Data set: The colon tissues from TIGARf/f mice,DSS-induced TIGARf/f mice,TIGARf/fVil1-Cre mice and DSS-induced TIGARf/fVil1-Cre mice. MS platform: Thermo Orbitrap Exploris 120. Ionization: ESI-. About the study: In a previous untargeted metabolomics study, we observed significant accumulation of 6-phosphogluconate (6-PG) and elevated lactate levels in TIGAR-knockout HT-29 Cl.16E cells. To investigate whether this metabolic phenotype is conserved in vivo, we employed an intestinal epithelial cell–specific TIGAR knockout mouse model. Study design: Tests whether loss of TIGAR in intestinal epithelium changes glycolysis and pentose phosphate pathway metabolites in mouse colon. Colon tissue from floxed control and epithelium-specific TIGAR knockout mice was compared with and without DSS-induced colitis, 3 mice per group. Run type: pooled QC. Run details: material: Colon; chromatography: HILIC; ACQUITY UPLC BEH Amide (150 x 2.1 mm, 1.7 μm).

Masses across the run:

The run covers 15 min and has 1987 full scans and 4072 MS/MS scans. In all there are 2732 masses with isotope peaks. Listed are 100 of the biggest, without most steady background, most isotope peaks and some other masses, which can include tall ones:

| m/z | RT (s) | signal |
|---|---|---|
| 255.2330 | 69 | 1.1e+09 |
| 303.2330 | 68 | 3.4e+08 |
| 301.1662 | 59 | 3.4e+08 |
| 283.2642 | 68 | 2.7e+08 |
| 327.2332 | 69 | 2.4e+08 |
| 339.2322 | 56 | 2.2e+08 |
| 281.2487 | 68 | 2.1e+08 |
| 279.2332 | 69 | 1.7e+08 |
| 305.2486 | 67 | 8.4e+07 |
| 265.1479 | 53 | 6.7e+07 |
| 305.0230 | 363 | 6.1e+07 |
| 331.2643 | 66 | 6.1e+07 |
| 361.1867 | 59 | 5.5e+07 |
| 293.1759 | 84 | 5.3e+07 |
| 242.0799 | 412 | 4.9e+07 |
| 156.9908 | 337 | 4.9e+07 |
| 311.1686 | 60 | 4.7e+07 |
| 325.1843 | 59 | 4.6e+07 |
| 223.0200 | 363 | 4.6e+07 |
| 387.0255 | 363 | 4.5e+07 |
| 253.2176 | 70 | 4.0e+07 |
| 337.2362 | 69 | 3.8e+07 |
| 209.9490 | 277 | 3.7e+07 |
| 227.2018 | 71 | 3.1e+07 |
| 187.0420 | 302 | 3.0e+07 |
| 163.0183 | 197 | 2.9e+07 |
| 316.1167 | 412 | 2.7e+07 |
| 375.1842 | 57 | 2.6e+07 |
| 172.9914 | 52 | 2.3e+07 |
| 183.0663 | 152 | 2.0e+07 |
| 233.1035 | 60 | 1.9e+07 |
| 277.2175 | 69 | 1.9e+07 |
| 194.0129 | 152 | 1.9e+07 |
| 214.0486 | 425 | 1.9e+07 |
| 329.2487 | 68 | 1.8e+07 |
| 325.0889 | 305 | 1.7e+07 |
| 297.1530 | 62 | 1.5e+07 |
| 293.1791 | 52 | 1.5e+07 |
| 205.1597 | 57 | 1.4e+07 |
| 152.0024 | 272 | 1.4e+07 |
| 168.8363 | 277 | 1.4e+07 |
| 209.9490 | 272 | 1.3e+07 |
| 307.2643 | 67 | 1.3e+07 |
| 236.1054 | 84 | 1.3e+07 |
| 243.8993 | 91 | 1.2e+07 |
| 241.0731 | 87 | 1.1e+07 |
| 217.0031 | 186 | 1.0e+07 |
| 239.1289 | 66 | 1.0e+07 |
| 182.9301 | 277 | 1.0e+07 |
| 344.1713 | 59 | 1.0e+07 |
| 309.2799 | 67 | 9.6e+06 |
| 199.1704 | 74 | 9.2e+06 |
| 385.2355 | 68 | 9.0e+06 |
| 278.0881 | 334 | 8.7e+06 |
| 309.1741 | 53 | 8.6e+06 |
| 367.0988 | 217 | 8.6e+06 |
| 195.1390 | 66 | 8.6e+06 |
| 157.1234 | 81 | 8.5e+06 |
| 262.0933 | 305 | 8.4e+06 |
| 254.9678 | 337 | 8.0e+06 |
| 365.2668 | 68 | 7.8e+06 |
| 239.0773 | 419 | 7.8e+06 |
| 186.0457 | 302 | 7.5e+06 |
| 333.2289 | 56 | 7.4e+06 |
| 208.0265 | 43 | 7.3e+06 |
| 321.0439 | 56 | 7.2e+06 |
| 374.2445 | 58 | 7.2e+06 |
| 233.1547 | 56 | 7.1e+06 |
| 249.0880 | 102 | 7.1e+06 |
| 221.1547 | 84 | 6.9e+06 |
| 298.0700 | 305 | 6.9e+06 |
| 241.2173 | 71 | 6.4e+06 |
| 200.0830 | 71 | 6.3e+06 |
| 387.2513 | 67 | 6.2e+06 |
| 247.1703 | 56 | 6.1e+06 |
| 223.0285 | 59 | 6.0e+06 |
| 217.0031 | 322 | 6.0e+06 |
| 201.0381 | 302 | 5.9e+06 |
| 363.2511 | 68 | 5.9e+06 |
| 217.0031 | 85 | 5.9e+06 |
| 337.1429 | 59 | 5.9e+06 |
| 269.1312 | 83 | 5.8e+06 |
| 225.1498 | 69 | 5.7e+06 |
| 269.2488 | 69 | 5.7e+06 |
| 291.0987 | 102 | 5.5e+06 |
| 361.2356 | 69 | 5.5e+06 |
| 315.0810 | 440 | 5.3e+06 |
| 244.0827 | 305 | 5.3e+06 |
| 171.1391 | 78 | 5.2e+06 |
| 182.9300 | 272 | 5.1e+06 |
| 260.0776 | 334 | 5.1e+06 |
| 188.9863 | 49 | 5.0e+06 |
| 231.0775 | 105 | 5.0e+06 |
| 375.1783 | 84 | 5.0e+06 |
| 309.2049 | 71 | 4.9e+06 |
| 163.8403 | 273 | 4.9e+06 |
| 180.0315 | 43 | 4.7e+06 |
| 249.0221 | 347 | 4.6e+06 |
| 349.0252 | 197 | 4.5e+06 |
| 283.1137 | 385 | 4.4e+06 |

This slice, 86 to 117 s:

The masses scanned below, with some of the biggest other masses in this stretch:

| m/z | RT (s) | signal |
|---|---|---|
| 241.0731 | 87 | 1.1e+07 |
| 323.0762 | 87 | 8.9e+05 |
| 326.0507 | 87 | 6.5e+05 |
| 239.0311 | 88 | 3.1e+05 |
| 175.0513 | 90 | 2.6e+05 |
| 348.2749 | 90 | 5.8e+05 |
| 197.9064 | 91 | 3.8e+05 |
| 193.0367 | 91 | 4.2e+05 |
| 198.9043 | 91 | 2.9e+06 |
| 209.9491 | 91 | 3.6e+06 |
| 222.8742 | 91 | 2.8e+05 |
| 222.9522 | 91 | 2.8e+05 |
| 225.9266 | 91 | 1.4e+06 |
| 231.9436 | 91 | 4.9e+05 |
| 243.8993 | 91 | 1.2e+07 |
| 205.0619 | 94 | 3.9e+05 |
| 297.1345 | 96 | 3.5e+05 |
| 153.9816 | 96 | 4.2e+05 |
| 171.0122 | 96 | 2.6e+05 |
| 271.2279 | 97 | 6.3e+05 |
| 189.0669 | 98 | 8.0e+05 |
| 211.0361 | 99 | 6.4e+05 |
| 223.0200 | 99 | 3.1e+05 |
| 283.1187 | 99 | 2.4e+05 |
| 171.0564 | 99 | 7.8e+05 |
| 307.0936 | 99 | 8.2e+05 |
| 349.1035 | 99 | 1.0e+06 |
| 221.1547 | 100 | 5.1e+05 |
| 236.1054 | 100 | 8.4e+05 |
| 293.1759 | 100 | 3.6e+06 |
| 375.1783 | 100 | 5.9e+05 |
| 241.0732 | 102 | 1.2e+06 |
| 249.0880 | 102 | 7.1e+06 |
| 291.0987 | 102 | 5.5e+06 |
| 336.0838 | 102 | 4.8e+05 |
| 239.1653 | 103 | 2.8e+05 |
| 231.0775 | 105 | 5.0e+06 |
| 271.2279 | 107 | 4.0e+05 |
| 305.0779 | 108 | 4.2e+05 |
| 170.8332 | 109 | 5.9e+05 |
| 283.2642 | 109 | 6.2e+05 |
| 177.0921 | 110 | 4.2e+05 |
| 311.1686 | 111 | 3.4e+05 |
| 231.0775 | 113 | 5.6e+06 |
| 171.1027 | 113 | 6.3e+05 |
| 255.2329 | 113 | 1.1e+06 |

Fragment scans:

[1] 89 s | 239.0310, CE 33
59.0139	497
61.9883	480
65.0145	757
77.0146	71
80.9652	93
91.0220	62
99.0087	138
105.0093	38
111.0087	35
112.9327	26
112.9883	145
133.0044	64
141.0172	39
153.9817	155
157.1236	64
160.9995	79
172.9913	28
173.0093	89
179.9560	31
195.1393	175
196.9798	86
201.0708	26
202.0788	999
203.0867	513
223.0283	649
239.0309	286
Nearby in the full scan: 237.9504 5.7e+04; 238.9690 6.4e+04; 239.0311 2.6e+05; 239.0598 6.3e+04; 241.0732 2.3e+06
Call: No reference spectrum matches. No formula scored well. Fragments with one fitting formula: 99.0087 C4H3O3-, 59.0139 C2H3O2-. The spectrum may be mixed.

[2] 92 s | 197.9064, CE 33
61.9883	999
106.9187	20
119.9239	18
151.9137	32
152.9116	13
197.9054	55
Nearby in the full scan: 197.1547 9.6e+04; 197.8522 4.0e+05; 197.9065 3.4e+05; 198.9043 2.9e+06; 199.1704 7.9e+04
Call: Reads as inorganic or metal-containing ion. The spectrum may be mixed.

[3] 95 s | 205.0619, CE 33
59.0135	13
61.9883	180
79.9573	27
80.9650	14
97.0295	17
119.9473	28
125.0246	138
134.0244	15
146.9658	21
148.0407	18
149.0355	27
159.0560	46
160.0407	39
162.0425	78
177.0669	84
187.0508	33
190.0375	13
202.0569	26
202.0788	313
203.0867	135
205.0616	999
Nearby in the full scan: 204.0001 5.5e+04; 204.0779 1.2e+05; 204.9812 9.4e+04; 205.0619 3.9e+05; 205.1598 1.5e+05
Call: Composition C10H9N2O3-; not identified further.
Assigned peaks: 205.0616: C10H9N2O3- precursor; 187.0508: C10H7N2O2- (loss of H2O); 177.0669: C9H9N2O2- (loss of CO); 162.0425: C8H6N2O2-•; 160.0407: C9H6NO2- (loss of CH3NO); 159.0560: C9H7N2O- (loss of CH2O2); 149.0355: C7H5N2O2- (loss of C3H4O); 148.0407: C8H6NO2- (loss of C2H3NO); 134.0244: C7H4NO2- (loss of C3H5NO); 125.0246: C6H5O3- (loss of C4H4N2); 97.0295: C5H5O2-; 59.0135: C2H3O2-

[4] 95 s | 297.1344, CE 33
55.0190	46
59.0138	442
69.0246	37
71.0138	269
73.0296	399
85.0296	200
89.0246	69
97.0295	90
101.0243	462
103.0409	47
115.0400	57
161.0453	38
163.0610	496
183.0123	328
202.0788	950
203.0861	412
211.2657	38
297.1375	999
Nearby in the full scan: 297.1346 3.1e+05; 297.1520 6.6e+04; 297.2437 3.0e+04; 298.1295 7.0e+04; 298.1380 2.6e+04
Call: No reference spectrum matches. No formula scored well. Fragments with one fitting formula: 163.0610 C6H11O5-, 115.0400 C5H7O3-, 101.0243 C4H5O3-, 97.0295 C5H5O2-, 89.0246 C3H5O3-, 85.0296 C4H5O2-, 73.0296 C3H5O2-, 71.0138 C3H3O2-, 59.0138 C2H3O2-.

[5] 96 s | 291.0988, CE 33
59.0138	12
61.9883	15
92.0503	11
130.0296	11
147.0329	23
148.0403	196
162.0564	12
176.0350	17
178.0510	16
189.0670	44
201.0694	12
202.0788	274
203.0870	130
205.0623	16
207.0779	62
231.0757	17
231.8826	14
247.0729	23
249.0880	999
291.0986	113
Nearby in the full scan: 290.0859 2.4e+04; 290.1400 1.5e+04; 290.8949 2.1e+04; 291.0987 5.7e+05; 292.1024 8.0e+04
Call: Ion formula probably C14H15N2O5-.
Assigned peaks: 291.0986: C14H15N2O5- precursor; 249.0880: C12H13N2O4- (loss of C2H2O); 207.0779: C10H11N2O3- (loss of C4H4O2); 189.0670: C10H9N2O2-; 148.0403: C8H6NO2-

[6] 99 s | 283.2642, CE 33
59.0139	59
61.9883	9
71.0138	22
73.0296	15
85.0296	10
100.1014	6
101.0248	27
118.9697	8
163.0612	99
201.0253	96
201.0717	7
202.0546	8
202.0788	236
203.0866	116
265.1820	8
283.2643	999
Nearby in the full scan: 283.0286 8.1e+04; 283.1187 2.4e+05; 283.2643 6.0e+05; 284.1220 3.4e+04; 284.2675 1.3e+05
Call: Ion C18H35O2-, likely [M-H]- of C18H36O2; structure open.

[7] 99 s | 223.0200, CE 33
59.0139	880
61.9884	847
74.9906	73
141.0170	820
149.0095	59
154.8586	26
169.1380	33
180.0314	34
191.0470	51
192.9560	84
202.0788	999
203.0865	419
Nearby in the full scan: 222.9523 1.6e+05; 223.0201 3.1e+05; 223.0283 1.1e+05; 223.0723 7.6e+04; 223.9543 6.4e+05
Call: Likely salt cluster ion: C6H9O6Na2-. The spectrum may be mixed.

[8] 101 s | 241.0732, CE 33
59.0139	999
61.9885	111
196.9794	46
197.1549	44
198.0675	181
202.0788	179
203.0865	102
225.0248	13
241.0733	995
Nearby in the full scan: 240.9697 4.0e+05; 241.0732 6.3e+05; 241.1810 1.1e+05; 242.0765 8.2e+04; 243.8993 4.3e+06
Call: Composition C12H9N4O2-; not identified further. Likely class: Pteridines and derivatives.
Assigned peaks: 241.0733: C12H9N4O2- precursor; 198.0675: C11H8N3O- (loss of HNCO); 59.0139: C2H3O2-

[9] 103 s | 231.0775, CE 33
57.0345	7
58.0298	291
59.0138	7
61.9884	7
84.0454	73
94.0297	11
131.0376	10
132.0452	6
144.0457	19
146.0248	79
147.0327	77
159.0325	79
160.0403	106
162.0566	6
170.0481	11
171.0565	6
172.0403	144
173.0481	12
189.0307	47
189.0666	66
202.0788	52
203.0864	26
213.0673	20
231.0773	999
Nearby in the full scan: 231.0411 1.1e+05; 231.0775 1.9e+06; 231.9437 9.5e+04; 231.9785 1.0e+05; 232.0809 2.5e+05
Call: Ion C12H11N2O3-, likely [M-H]- of C12H12N2O3; structure open.
Assigned peaks: 231.0773: C12H11N2O3- precursor; 213.0673: C12H9N2O2- (loss of H2O); 189.0666: C10H9N2O2- (loss of C2H2O); 189.0307: C9H5N2O3- (loss of C3H6); 172.0403: C10H6NO2- (loss of C2H5NO); 160.0403: C9H6NO2- (loss of C3H5NO); 159.0325: C9H5NO2-•; 147.0327: C8H5NO2-•; 144.0457: C9H6NO- (loss of C3H5NO2); 84.0454: C4H6NO-; 58.0298: C2H4NO-

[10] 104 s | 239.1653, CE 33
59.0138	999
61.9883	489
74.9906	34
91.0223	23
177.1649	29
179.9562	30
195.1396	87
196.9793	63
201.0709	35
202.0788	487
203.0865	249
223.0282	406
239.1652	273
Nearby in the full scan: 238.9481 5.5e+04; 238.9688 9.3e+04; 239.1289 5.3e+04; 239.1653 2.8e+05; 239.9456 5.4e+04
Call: Composition C14H23O3-; not identified further. Some main peaks are unassigned, so the spectrum may be mixed. The spectrum may be mixed.

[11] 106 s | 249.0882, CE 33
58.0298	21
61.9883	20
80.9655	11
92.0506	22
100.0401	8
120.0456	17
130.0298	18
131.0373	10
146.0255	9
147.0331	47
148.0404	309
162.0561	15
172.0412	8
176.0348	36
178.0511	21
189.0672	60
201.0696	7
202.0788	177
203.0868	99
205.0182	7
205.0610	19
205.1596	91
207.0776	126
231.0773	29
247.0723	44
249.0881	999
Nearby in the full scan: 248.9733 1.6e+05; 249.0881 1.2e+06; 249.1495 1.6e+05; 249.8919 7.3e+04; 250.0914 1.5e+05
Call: Comes out with scan 5, whose fragments include this mass, so it may be a piece formed before the scan. Without that clue: Composition C12H13N2O4-; not identified further.
Assigned peaks: 249.0881: C12H13N2O4- precursor; 231.0773: C12H11N2O3- (loss of H2O); 207.0776: C10H11N2O3- (loss of C2H2O); 205.0610: C10H9N2O3- (loss of C2H4O); 189.0672: C10H9N2O2- (loss of C2H4O2); 178.0511: C9H8NO3- (loss of C3H5NO); 176.0348: C9H6NO3- (loss of C3H7NO); 162.0561: C9H8NO2- (loss of C3H5NO2); 148.0404: C8H6NO2-; 147.0331: C8H5NO2-•; 120.0456: C7H6NO-; 92.0506: C6H6N-; 58.0298: C2H4NO-

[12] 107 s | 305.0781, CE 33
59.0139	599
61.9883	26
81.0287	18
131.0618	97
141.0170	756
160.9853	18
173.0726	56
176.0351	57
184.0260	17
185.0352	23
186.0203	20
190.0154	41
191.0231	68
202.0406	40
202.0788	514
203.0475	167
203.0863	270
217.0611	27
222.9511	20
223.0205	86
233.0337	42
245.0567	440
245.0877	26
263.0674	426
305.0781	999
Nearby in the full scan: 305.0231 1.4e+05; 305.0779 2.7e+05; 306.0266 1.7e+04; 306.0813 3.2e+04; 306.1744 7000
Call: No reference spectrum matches. No formula scored well. Losses from the precursor: C2H2O to 263.0674, C2H4O2 to 245.0567. Fragments with one fitting formula: 131.0618 C8H7N2-, 59.0139 C2H3O2-.

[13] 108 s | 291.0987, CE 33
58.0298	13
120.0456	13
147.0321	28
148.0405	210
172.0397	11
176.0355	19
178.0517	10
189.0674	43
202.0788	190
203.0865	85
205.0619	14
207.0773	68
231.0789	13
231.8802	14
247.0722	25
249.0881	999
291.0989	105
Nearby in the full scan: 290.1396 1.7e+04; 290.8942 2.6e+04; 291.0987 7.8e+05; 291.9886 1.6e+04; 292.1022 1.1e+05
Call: Ion formula probably C14H15N2O5-.
Assigned peaks: 291.0989: C14H15N2O5- precursor; 249.0881: C12H13N2O4- (loss of C2H2O); 207.0773: C10H11N2O3- (loss of C4H4O2); 189.0674: C10H9N2O2-; 148.0405: C8H6NO2-

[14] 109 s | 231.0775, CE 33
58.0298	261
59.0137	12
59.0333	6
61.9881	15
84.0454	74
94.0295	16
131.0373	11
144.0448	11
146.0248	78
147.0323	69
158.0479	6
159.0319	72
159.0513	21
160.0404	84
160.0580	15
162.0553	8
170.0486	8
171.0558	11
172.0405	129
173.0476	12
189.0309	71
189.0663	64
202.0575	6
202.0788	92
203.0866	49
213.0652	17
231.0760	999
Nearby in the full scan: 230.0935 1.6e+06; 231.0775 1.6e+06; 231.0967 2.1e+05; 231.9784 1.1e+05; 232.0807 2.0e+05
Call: Ion C12H11N2O3-, likely [M-H]- of C12H12N2O3; structure open.
Assigned peaks: 231.0760: C12H11N2O3- precursor; 189.0663: C10H9N2O2- (loss of C2H2O); 189.0309: C9H5N2O3- (loss of C3H6); 172.0405: C10H6NO2- (loss of C2H5NO); 171.0558: C10H7N2O- (loss of C2H4O2); 160.0404: C9H6NO2- (loss of C3H5NO); 159.0319: C9H5NO2-•; 147.0323: C8H5NO2-•; 144.0448: C9H6NO- (loss of C3H5NO2); 94.0295: C5H4NO-; 84.0454: C4H6NO-; 59.0137: C2H3O2-; 58.0298: C2H4NO-

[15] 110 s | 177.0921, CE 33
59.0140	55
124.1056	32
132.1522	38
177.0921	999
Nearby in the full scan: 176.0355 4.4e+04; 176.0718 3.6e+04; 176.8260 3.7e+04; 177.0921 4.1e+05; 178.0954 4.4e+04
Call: Ion C11H13O2-, likely [M-H]- of C11H14O2; structure open.

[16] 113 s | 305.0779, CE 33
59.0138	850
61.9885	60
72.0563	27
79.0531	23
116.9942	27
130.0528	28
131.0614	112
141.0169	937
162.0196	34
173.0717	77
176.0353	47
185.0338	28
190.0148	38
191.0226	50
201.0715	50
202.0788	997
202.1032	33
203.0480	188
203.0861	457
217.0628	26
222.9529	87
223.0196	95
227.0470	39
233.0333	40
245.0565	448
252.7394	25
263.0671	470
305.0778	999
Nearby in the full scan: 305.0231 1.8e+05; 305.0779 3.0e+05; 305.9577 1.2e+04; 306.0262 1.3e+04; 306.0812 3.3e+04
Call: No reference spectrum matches. No formula scored well. Losses from the precursor: C2H2O to 263.0671, C2H4O2 to 245.0565. Fragments with one fitting formula: 131.0614 C8H7N2-, 59.0138 C2H3O2-.

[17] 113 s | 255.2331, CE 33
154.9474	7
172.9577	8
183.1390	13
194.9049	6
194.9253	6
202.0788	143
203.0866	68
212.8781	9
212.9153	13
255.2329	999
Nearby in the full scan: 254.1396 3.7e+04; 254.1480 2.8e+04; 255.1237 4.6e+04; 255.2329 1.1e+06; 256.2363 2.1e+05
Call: Ion C16H31O2-, likely [M-H]- of C16H32O2; structure open.

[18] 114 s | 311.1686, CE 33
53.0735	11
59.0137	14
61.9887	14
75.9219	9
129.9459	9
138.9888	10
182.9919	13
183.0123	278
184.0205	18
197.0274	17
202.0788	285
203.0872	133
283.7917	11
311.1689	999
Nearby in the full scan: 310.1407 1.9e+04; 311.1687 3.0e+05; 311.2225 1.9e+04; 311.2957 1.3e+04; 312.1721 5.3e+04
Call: Ion C17H27O3S-, likely [M-H]- of C17H28O3S; structure open.

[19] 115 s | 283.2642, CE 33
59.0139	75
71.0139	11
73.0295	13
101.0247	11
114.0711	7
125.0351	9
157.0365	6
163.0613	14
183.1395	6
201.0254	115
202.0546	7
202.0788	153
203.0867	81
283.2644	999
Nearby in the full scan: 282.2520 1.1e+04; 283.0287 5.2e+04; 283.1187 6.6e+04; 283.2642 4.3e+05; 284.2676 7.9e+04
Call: Ion C18H35O2-, likely [M-H]- of C18H36O2; structure open.

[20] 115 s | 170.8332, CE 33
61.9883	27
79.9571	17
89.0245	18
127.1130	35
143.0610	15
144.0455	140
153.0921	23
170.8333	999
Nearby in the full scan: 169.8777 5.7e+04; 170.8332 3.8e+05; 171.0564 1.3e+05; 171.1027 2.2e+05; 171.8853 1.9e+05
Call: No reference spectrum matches. No formula scored well. The spectrum may be mixed.

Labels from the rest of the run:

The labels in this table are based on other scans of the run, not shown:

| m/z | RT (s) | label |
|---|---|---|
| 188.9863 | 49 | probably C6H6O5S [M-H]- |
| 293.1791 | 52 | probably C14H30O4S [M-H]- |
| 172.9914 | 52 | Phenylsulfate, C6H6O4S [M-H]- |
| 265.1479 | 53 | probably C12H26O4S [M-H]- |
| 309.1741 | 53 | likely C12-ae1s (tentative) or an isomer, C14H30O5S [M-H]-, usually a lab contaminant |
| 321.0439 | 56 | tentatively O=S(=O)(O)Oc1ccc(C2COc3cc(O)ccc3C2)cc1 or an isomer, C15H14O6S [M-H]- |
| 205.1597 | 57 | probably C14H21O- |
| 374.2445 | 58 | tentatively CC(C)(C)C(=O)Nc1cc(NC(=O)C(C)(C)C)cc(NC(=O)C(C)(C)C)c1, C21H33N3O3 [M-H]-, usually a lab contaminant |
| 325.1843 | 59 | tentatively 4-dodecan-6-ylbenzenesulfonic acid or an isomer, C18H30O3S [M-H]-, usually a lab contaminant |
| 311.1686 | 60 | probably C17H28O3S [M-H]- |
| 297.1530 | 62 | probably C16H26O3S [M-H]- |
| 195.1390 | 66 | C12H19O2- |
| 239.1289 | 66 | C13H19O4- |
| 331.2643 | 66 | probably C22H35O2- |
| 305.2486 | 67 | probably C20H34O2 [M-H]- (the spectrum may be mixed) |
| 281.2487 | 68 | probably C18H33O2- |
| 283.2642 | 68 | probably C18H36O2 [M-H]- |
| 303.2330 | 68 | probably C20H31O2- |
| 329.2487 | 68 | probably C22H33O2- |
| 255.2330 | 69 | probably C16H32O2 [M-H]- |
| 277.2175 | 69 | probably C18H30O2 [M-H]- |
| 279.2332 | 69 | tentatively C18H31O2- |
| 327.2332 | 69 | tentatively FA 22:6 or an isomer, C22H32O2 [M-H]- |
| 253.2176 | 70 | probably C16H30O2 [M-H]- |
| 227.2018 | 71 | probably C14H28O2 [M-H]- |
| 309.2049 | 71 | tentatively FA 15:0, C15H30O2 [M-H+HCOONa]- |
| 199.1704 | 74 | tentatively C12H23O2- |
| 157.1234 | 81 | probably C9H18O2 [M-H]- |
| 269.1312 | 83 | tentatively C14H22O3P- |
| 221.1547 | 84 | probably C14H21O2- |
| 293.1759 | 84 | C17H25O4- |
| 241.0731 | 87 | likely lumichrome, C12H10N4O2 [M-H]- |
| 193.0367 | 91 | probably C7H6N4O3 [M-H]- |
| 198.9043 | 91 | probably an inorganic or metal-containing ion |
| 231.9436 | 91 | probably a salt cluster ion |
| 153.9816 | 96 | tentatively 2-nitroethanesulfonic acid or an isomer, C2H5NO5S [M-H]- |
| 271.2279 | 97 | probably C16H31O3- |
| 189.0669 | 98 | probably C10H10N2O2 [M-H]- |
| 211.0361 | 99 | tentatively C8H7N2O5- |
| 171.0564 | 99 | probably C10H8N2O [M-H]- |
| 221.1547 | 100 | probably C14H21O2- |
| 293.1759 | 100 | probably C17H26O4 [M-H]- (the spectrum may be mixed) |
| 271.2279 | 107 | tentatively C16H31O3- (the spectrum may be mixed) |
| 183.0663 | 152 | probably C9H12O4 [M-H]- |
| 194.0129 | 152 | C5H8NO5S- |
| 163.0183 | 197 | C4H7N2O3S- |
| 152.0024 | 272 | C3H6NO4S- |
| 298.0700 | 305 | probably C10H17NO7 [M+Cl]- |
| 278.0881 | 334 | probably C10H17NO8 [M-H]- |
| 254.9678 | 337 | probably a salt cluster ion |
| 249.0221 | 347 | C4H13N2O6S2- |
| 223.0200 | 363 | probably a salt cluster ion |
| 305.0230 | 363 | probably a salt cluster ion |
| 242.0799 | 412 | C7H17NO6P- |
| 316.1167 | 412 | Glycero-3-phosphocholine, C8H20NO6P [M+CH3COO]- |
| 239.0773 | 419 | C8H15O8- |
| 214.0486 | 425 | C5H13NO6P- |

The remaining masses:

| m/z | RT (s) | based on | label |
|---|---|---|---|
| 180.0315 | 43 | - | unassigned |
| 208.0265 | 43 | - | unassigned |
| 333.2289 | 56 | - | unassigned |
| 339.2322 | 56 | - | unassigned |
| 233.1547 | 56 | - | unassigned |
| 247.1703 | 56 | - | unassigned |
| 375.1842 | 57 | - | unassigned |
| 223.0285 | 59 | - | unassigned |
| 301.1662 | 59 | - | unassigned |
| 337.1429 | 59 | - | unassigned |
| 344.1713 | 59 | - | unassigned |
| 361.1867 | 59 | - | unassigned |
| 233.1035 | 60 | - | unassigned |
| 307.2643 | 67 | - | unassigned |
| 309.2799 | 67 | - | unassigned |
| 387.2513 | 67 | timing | probably [M-H+CH3COONa]- of the molecule that gives 305.2486 (C20H34O2) |
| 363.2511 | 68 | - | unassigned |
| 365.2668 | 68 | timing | probably [M-H+CH3COONa]- of the molecule that gives 283.2642 (C18H36O2) |
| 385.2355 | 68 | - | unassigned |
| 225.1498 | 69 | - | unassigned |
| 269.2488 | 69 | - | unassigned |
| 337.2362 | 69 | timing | probably [M-H+CH3COONa]- of the molecule that gives 255.2330 (C16H32O2) |
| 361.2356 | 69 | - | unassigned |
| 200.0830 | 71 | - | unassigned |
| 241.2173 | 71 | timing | probably [M-H]- of the molecule that gives 309.2049 (tentatively FA 15:0) |
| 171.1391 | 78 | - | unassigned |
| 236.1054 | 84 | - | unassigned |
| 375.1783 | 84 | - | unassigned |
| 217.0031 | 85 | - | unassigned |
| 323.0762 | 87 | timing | probably [M-H+CH3COONa]- of the molecule that gives 241.0731 (likely lumichrome) |
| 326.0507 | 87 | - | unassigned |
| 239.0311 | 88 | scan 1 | unassigned |
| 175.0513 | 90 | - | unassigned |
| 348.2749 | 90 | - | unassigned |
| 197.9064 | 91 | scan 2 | probably an inorganic or metal-containing ion |
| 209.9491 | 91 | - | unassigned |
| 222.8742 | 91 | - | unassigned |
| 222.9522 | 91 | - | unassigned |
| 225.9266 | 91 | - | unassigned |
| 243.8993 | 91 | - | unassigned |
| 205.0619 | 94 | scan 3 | C10H9N2O3- |
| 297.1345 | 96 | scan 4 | unassigned |
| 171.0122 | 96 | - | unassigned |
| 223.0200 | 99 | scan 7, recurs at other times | probably a salt cluster ion (perhaps background, or a peak's tail) |
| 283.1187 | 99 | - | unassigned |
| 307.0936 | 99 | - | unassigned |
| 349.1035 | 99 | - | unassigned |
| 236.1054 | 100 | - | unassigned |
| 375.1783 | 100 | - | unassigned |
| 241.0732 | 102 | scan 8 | C12H9N4O2- |
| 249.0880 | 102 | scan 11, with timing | C12H13N2O4-, probably an in-source fragment of the molecule that gives 291.0987 (tentatively C14H15N2O5-) |
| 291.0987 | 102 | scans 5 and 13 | tentatively C14H15N2O5- |
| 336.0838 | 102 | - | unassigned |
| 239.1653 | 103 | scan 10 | probably C14H23O3- (the spectrum may be mixed) |
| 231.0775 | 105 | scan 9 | probably C12H12N2O3 [M-H]- |
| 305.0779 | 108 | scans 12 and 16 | unassigned |
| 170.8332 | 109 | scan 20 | unassigned |
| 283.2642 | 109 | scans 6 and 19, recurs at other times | probably C18H36O2 [M-H]- (perhaps background, or a peak's tail) |
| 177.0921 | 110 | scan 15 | probably C11H14O2 [M-H]- |
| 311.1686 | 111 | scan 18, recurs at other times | probably C17H28O3S [M-H]- (perhaps background, or a peak's tail) |
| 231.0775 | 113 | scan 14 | probably C12H12N2O3 [M-H]- |
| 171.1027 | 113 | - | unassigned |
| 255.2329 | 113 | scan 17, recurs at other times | probably C16H32O2 [M-H]- (perhaps background, or a peak's tail) |
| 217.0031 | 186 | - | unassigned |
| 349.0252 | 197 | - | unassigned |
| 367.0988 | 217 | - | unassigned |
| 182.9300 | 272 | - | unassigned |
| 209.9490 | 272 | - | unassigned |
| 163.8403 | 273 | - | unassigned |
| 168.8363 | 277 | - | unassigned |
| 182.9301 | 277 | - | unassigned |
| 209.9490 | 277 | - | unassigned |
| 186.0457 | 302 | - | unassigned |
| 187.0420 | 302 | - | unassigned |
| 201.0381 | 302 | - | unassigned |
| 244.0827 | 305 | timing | probably [M-H-H2O]- of the molecule that gives 298.0700 (C10H17NO7) |
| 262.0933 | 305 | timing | probably [M-H]- of the molecule that gives 298.0700 (C10H17NO7) |
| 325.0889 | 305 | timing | probably [M+NO3]- of the molecule that gives 298.0700 (C10H17NO7) |
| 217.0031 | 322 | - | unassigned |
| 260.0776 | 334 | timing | probably [M-H-H2O]- of the molecule that gives 278.0881 (C10H17NO8) |
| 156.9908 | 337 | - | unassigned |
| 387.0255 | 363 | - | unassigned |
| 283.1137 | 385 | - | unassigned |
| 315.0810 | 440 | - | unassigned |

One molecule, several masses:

- At 67 s, 2 masses probably come from one molecule, C20H34O2: 305.2486 [M-H]- and 387.2513 [M-H+CH3COONa]-.
- At 68 s, 2 masses probably come from one molecule, C18H36O2: 283.2642 [M-H]- and 365.2668 [M-H+CH3COONa]-.
- At 69 s, 2 masses probably come from one molecule, C16H32O2: 255.2330 [M-H]- and 337.2362 [M-H+CH3COONa]-.
- At 71 s, 2 masses probably come from one molecule, tentatively FA 15:0 (C15H30O2): 309.2049 [M-H+HCOONa]- and 241.2173 [M-H]-.
- At 87 s, 2 masses probably come from one molecule, likely lumichrome (C12H10N4O2): 241.0731 [M-H]- and 323.0762 [M-H+CH3COONa]-.
- At 305 s, 4 masses probably come from one molecule, C10H17NO7: 298.0700 [M+Cl]-, 262.0933 [M-H]-, 325.0889 [M+NO3]- and 244.0827 [M-H-H2O]-.
- At 334 s, 2 masses probably come from one molecule, C10H17NO8: 278.0881 [M-H]- and 260.0776 [M-H-H2O]-.